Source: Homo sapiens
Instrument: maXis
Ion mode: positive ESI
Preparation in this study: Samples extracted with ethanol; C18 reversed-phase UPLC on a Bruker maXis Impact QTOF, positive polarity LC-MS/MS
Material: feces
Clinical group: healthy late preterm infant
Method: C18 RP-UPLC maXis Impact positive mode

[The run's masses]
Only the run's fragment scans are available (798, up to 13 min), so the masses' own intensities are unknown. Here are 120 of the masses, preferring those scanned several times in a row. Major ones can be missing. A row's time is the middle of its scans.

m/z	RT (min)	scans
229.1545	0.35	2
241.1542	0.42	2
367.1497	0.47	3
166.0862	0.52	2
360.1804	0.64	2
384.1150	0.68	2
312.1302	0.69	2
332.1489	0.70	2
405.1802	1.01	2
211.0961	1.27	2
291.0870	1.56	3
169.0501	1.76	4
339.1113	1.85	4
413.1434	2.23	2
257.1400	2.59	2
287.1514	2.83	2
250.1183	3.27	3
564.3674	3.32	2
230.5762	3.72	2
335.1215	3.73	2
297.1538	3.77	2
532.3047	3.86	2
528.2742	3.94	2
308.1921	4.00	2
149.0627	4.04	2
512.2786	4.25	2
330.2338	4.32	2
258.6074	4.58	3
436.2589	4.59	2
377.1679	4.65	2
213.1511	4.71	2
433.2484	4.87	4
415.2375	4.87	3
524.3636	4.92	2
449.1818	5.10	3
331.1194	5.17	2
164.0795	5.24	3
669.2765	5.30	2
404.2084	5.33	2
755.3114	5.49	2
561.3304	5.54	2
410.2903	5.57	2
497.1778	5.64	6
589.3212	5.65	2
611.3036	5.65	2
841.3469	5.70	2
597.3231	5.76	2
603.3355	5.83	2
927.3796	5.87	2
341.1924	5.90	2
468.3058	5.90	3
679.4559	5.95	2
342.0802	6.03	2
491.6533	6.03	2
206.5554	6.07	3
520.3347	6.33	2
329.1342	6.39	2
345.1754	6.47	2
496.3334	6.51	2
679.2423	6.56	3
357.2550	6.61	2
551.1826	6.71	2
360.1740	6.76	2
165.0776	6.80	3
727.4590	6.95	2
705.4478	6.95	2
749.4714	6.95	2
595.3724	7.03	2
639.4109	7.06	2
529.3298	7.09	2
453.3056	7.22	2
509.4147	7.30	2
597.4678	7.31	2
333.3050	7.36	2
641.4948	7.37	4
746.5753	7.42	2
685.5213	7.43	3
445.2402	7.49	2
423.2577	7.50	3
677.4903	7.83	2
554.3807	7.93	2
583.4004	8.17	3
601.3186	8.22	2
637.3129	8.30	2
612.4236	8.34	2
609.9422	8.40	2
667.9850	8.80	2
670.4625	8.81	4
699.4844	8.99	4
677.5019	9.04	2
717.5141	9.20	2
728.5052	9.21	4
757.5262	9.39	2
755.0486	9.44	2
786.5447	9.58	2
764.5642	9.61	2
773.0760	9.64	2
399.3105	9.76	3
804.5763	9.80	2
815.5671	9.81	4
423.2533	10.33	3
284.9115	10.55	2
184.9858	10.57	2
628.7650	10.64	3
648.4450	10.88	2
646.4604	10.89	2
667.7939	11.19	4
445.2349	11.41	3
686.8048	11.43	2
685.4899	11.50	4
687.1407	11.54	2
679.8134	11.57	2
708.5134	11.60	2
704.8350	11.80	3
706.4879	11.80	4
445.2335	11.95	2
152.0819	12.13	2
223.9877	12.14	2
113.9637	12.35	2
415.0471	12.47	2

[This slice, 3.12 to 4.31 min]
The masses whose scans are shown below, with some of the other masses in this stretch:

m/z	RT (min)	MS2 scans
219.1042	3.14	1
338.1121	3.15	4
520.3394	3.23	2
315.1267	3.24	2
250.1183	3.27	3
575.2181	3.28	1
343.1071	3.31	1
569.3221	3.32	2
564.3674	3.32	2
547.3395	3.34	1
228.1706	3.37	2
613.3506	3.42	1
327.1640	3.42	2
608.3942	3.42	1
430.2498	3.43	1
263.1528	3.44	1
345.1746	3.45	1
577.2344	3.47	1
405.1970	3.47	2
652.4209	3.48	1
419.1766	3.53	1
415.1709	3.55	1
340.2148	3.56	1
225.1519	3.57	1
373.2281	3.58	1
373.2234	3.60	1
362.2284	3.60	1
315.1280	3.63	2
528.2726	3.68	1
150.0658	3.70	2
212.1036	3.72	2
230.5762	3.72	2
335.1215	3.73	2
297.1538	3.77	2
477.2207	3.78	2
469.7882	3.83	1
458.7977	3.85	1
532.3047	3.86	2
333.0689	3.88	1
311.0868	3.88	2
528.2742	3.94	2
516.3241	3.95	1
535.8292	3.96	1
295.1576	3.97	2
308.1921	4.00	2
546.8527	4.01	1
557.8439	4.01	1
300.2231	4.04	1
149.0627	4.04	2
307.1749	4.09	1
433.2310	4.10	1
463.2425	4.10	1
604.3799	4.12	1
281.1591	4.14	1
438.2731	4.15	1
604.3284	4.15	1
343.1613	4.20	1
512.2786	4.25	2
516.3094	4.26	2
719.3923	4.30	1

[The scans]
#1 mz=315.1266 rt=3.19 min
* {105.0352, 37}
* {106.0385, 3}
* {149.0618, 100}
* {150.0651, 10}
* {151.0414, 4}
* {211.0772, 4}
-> Likely Diethylene glycol dibenzoate, O=C(OCCOCCOC(=O)c1ccccc1)c1ccccc1 or a close isomer (C18H18O5, [M+H]+). Confidence 0.89.
Ranked candidates for C18H18O5 [M+H]+: Diethylene glycol dibenzoate, O=C(OCCOCCOC(=O)c1ccccc1)c1ccccc1, p=48% | not listed, p=52%
Fragment ions: 149.0618: C9H9O2+ | 105.0352: C7H5O+

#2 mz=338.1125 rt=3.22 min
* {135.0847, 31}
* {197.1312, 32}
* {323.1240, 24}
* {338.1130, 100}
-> Best ion formula, uncertain: C18H18NaO5+. The selected precursor is its M+1 isotope peak.

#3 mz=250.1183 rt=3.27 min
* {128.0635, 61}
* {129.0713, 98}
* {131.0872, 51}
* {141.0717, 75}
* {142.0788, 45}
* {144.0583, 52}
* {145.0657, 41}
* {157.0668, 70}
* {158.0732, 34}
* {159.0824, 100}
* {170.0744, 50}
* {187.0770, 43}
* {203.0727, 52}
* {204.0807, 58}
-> Best ion formula, uncertain: C14H17O4+. The selected precursor is its M+1 isotope peak. Confidence 0.89.

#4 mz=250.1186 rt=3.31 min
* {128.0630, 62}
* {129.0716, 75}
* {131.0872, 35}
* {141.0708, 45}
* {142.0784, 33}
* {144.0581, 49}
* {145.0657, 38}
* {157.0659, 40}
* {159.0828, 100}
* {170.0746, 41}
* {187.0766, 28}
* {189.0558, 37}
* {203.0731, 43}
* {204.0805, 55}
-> Best ion formula, uncertain: C14H17O4+. The selected precursor is its M+1 isotope peak. Confidence 0.80.

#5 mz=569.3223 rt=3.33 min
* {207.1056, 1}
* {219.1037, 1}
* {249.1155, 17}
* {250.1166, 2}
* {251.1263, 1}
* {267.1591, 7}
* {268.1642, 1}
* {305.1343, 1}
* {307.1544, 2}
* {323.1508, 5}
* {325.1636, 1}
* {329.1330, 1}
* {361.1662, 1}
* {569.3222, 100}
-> [M+Na]+ of C24H50O13; a weak lead is dodecaethylene glycol, OCCOCCOCCOCCOCCOCCOCCOCCOCCOCCOCCOCCO or something close to it. This ion alone may not settle the call. Confidence 0.69.
Fragment ions: 569.3222: C24H50NaO13+ precursor | 249.1155: C14H17O4+ | 219.1037: C13H15O3+

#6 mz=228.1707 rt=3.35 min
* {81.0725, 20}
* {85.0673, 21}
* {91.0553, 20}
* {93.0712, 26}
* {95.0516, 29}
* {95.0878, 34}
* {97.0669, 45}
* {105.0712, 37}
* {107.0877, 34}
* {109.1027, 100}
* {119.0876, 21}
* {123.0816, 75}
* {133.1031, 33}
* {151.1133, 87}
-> Likely formula C13H22O3 ([M+H]+, ion C13H23O3+). The selected precursor is its M+1 isotope peak. Confidence 0.74.

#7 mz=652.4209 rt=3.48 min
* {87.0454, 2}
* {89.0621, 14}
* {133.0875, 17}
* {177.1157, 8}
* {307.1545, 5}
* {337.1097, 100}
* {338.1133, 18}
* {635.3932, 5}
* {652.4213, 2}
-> Best ion formula, uncertain: C28H62NO15+.

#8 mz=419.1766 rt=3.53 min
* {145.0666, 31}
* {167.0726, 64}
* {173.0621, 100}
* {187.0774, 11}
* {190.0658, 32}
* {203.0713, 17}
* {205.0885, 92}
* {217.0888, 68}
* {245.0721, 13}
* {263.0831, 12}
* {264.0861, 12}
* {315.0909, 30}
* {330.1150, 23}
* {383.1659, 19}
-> [M+H]+ of C22H26O8, probably syringaresinol, COc1cc(C2OCC3C(c4cc(OC)c(O)c(OC)c4)OCC23)cc(OC)c1O. Confidence 0.71. Class: Furanoid lignans.
Ranked candidates for C22H26O8 [M+H]+: syringaresinol, COc1cc(C2OCC3C(c4cc(OC)c(O)c(OC)c4)OCC23)cc(OC)c1O, p=71% | COc1cc(O)cc(OC)c1C1OCC2C(c3c(OC)cc(O)cc3OC)OCC12, p=5% | not listed, p=24%
Fragment ions: 315.0909: C17H15O6+ | 217.0888: C13H13O3+ | 205.0885: C12H13O3+ | 203.0713: C12H11O3+ | 187.0774: C12H11O2+ | 173.0621: C11H9O2+ | 167.0726: C9H11O3+ | 145.0666: C10H9O+

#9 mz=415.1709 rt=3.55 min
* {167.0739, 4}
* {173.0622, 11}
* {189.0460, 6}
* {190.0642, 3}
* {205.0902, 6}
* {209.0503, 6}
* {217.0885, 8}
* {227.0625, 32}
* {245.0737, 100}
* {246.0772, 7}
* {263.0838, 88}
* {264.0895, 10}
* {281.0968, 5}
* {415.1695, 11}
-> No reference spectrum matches. Ranked ion formulas (unconfirmed): C22H27N2O4S+ 0.39.

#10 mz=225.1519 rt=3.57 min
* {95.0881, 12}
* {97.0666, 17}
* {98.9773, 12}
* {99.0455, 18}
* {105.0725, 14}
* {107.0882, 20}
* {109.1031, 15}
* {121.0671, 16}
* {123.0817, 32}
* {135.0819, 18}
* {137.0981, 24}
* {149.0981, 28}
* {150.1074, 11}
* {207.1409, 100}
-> Likely formula C13H20O3 ([M+H]+, ion C13H21O3+). This scan alone may not settle the call. Confidence 0.85.
Fragment ions: 207.1409: C13H19O2+ | 149.0981: C10H13O+ | 137.0981: C9H13O+ | 135.0819: C9H11O+ | 123.0817: C8H11O+ | 121.0671: C8H9O+ | 109.1031: C8H13+ | 99.0455: C5H7O2+ | 97.0666: C6H9O+

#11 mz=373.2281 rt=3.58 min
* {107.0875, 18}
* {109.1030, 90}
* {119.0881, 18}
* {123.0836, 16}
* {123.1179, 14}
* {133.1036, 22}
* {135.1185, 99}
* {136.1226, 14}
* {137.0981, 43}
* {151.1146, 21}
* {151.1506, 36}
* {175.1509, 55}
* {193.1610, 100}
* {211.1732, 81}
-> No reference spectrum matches. No formula scored well. Neutral losses: C6H10O5 to 211.1732. Low-mass fragments fit 151.1506 C11H19+, 135.1185 C10H15+, 123.1179 C9H15+, 109.1030 C8H13+, 107.0875 C8H11+.

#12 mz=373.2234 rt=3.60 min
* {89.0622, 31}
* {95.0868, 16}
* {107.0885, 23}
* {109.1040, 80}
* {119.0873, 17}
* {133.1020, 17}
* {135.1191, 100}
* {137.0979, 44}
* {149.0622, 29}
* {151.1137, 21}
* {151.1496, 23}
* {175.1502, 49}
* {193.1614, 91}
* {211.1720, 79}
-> Likely formula C19H32O7 ([M+H]+, ion C19H33O7+). Confidence 0.95. Class: Fatty Acyls.
Ranked candidates for C19H32O7 [M+H]+: CC1=CC(=O)CC(C)(C)C1CCC(C)OC1OC(CO)C(O)C(O)C1O, p=12% | not listed, p=88%
Fragment ions: 211.1720: C13H23O2+ | 193.1614: C13H21O+ | 175.1502: C13H19+ | 151.1496: C11H19+ | 151.1137: C10H15O+ | 137.0979: C9H13O+ | 135.1191: C10H15+ | 133.1020: C10H13+ | 119.0873: C9H11+ | 95.0868: C7H11+

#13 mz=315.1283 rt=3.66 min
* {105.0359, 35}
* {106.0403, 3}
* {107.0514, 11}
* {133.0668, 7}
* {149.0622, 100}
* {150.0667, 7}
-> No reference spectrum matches. Ranked ion formulas (unconfirmed): C16H19N4OS+ 0.37; C18H20ClN2O+ 0.10.

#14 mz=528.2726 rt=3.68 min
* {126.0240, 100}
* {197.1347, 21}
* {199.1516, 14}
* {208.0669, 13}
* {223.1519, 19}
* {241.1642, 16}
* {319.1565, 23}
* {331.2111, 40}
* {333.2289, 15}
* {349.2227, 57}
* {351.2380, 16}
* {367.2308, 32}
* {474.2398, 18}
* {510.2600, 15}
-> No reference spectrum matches. Ranked ion formulas (unconfirmed): C25H42N3O7S+ 0.09. Neutral losses: H2O to 510.2600, 3 H2O to 474.2398.

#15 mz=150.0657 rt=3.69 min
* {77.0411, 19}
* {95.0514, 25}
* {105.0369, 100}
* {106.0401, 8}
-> Best ion formula, uncertain: C7H8N3O+. This scan alone may not settle the call. Much of the strong signal is not assigned to this ion.

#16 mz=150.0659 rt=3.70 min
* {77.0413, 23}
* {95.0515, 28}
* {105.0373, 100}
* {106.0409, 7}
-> Likely formula C7H7N3O ([M+H]+, ion C7H8N3O+). Much of the strong signal is not assigned to this ion.

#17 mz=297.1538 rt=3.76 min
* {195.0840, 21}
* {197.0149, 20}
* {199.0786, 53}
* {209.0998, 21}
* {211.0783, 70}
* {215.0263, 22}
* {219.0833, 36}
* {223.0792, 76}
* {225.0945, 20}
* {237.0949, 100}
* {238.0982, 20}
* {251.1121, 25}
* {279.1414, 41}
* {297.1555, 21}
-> Reads as metal adduct ion. Confidence 0.77.

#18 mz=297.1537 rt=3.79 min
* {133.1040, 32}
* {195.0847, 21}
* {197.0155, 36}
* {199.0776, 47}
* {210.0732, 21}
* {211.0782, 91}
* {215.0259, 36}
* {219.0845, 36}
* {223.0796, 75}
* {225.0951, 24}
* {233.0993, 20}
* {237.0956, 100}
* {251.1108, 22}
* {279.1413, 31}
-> Reads as metal adduct ion. Confidence 0.77.

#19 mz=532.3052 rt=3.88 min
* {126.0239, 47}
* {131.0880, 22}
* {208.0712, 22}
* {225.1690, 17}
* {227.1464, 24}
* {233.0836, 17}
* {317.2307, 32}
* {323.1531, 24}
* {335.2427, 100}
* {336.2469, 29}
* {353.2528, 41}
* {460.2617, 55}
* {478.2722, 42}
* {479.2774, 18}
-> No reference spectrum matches. No formula scored well. Neutral losses: 3 H2O to 478.2722.

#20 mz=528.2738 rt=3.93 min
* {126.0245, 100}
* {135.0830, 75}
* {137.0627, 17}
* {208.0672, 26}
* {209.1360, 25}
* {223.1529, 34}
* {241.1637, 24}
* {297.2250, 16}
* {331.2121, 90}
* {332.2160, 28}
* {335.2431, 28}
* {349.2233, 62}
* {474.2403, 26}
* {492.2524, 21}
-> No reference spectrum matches. No formula scored well. Neutral losses: 2 H2O to 492.2524, 3 H2O to 474.2403.

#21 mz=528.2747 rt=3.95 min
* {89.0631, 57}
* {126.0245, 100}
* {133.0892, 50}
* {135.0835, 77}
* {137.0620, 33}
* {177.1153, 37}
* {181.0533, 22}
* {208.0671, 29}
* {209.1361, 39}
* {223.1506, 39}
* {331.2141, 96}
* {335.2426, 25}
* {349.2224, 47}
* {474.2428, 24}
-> Best ion formula, uncertain: C25H42N3O7S+. The call may need more than this one scan. Confidence 0.52.
Fragment ions: 474.2428: C25H36N3O4S+ | 209.1361: C13H21S+ | 181.0533: C6H13O4S+ | 135.0835: C6H15OS+

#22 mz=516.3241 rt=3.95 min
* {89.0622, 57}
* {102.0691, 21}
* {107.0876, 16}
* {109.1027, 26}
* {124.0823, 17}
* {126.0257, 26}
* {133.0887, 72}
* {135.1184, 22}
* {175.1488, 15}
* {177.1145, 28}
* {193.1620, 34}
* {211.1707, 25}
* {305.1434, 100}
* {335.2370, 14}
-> Best ion formula, uncertain: C26H46NO9+. This scan alone may not settle the call.

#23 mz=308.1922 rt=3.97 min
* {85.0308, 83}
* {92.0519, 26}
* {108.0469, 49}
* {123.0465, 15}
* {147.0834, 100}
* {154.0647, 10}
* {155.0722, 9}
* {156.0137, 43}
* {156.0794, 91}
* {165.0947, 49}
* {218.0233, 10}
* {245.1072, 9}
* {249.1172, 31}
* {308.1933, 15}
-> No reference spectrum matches. No formula scored well. Neutral losses: C3H9N to 249.1172.

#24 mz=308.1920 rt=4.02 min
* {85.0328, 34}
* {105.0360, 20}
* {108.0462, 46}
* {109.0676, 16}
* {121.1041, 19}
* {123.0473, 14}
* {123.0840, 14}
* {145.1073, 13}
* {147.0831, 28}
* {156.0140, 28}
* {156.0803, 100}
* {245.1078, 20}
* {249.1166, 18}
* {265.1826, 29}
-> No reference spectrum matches. No formula scored well. Neutral losses: C3H9N to 249.1166.

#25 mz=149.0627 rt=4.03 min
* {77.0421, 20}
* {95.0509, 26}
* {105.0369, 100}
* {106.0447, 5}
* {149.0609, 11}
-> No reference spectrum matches. Ranked ion formulas (unconfirmed): C6H13O2S+ 0.60. If C6H13O2S+: fragments: 105.0369 C4H9OS+, 95.0509 C6H7O+, 77.0421 C3H9S+.

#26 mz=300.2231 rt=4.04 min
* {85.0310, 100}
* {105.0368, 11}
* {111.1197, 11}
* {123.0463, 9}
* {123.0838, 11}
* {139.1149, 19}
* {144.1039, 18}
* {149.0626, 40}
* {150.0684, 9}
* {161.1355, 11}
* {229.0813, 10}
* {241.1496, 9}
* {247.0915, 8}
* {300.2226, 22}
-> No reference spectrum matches. No formula scored well.

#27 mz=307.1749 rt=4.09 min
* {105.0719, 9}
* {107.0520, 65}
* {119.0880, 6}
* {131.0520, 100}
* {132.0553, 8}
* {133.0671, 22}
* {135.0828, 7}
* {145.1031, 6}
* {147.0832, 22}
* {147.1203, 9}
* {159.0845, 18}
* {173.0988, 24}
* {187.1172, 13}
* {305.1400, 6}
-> Best ion formula, uncertain: C14H27O7+. Possibly formed in the source. Much of the strong signal is not assigned to this ion.

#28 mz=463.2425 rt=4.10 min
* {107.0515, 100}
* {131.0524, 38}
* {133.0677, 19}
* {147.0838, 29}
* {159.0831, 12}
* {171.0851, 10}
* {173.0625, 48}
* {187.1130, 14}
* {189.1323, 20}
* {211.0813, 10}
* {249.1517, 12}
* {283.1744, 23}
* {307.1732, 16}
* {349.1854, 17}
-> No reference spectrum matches. Ranked ion formulas (unconfirmed): C28H35N2O2S+ 0.10.

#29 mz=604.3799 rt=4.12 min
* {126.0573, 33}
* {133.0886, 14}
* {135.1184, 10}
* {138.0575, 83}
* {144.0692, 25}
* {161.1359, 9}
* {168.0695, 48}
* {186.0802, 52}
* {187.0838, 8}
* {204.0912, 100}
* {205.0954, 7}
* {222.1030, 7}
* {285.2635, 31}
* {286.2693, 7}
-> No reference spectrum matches. No formula scored well. Low-mass fragments fit 135.1184 C10H15+, 126.0573 C6H8NO2+.

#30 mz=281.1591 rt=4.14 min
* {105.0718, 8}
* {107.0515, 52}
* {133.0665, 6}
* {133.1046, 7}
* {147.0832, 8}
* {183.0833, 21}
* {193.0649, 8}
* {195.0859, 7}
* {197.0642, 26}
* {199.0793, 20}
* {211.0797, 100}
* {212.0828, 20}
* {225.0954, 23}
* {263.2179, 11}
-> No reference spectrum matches. Ranked ion formulas (unconfirmed): C16H25O2S+ 0.49. Neutral losses: C4H8 to 225.0954.

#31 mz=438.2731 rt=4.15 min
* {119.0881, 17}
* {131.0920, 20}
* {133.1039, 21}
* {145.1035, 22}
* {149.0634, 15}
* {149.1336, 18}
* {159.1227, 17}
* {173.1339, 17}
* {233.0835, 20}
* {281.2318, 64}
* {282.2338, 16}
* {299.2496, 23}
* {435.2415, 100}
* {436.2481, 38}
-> Likely formula C24H39NO4S ([M+H]+, ion C24H40NO4S+). This scan alone may not settle the call. Confidence 0.80.
Fragment ions: 281.2318: C18H33S+ | 173.1339: C13H17+ | 159.1227: C9H19S+ | 149.1336: C11H17+ | 149.0634: C6H13O2S+ | 133.1039: C7H17S+ | 119.0881: C6H15S+

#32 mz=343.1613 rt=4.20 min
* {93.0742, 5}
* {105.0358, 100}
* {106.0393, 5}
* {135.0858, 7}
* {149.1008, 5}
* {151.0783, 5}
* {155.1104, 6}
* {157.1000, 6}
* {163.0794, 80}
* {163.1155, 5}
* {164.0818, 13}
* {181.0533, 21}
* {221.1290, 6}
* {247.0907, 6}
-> Best ion formula, uncertain: C18H20FN4O2+. This scan alone may not settle the call. Confidence 0.60.
Fragment ions: 247.0907: C13H12FN2O2+ | 221.1290: C12H17N2O2+ | 157.1000: C12H13+

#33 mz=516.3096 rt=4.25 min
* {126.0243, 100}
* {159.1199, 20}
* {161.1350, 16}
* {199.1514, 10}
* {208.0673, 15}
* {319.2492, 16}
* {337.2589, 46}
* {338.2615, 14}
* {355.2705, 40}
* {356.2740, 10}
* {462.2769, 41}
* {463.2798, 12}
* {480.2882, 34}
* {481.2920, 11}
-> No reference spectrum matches. No formula scored well. Neutral losses: 2 H2O to 480.2882, 3 H2O to 462.2769.

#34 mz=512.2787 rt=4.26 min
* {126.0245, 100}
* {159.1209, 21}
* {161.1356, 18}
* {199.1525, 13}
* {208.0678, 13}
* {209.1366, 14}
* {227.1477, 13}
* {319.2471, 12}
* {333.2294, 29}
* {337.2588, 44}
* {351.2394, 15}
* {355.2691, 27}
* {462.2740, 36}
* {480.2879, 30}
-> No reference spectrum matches. Ranked ion formulas (unconfirmed): C25H42N3O6S+ 0.13.

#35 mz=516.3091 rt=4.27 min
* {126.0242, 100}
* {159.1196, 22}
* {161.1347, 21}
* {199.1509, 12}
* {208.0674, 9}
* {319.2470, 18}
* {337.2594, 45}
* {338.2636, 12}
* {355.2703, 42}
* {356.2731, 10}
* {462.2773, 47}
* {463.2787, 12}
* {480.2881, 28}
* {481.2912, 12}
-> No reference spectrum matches. No formula scored well. Neutral losses: 2 H2O to 480.2881, 3 H2O to 462.2773.

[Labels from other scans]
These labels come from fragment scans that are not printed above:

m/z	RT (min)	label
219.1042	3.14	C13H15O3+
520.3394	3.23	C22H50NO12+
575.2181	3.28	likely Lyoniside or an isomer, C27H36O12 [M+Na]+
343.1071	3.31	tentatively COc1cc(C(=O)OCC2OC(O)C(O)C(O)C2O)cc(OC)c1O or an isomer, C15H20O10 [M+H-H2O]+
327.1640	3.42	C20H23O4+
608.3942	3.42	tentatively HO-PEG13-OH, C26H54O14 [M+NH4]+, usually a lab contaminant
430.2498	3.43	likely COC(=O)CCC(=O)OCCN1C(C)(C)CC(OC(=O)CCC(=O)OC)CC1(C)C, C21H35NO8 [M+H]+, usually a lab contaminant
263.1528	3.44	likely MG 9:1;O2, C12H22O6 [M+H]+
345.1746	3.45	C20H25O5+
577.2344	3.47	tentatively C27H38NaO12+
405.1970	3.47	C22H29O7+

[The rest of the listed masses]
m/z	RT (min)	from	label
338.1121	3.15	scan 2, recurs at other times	perhaps an isotope peak of C18H18NaO5+ (perhaps background, or a peak's tail)
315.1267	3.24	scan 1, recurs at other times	likely Diethylene glycol dibenzoate or an isomer, C18H18O5 [M+H]+, usually a lab contaminant (perhaps background, or a peak's tail)
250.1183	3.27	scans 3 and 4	perhaps an isotope peak of C14H17O4+
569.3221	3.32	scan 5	tentatively dodecaethylene glycol or an isomer, C24H50O13 [M+Na]+, usually a lab contaminant
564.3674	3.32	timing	probably [M+NH4]+ of the molecule that gives 569.3221 (tentatively dodecaethylene glycol or an isomer), usually a lab contaminant
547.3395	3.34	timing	probably [M+H]+ of the molecule that gives 569.3221 (tentatively dodecaethylene glycol or an isomer), usually a lab contaminant
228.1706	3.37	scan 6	perhaps an isotope peak of C13H23O3+
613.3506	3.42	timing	probably [M+Na]+ of the molecule that gives 608.3942 (tentatively HO-PEG13-OH), usually a lab contaminant
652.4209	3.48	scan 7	tentatively C28H62NO15+
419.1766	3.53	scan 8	likely syringaresinol, C22H26O8 [M+H]+
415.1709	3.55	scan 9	no label
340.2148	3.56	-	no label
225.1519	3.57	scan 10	probably C13H20O3 [M+H]+
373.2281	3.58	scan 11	no label
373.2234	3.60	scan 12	probably C19H32O7 [M+H]+
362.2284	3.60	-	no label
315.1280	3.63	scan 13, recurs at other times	no label (perhaps background, or a peak's tail)
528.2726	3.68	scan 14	no label
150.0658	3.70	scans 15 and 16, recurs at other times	probably C7H7N3O [M+H]+ (the spectrum may be mixed) (perhaps background, or a peak's tail)
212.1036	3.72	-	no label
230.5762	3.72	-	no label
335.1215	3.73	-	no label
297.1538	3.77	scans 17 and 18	probably a metal adduct ion
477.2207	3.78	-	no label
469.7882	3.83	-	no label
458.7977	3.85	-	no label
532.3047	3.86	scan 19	no label
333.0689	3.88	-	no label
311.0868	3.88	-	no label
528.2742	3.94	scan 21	tentatively C25H42N3O7S+
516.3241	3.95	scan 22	tentatively C26H46NO9+
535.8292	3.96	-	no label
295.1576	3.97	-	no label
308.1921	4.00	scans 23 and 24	no label
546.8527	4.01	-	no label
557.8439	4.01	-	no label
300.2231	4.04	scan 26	no label
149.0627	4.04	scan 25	no label
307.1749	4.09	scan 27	tentatively C14H27O7+ (the spectrum may be mixed)
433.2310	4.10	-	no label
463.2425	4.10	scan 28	no label
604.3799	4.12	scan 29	no label
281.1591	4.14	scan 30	no label
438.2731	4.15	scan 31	probably C24H39NO4S [M+H]+
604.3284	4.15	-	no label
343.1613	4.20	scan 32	tentatively C18H20FN4O2+
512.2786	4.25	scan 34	no label
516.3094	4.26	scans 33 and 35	no label
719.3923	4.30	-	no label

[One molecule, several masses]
- At 3.32 min, 3 masses probably come from one molecule, tentatively dodecaethylene glycol or an isomer (C24H50O13), usually a lab contaminant: 569.3221 [M+Na]+, 547.3395 [M+H]+ and 564.3674 [M+NH4]+.
- At 3.42 min, 2 masses probably come from one molecule, tentatively HO-PEG13-OH (C26H54O14), usually a lab contaminant: 608.3942 [M+NH4]+ and 613.3506 [M+Na]+.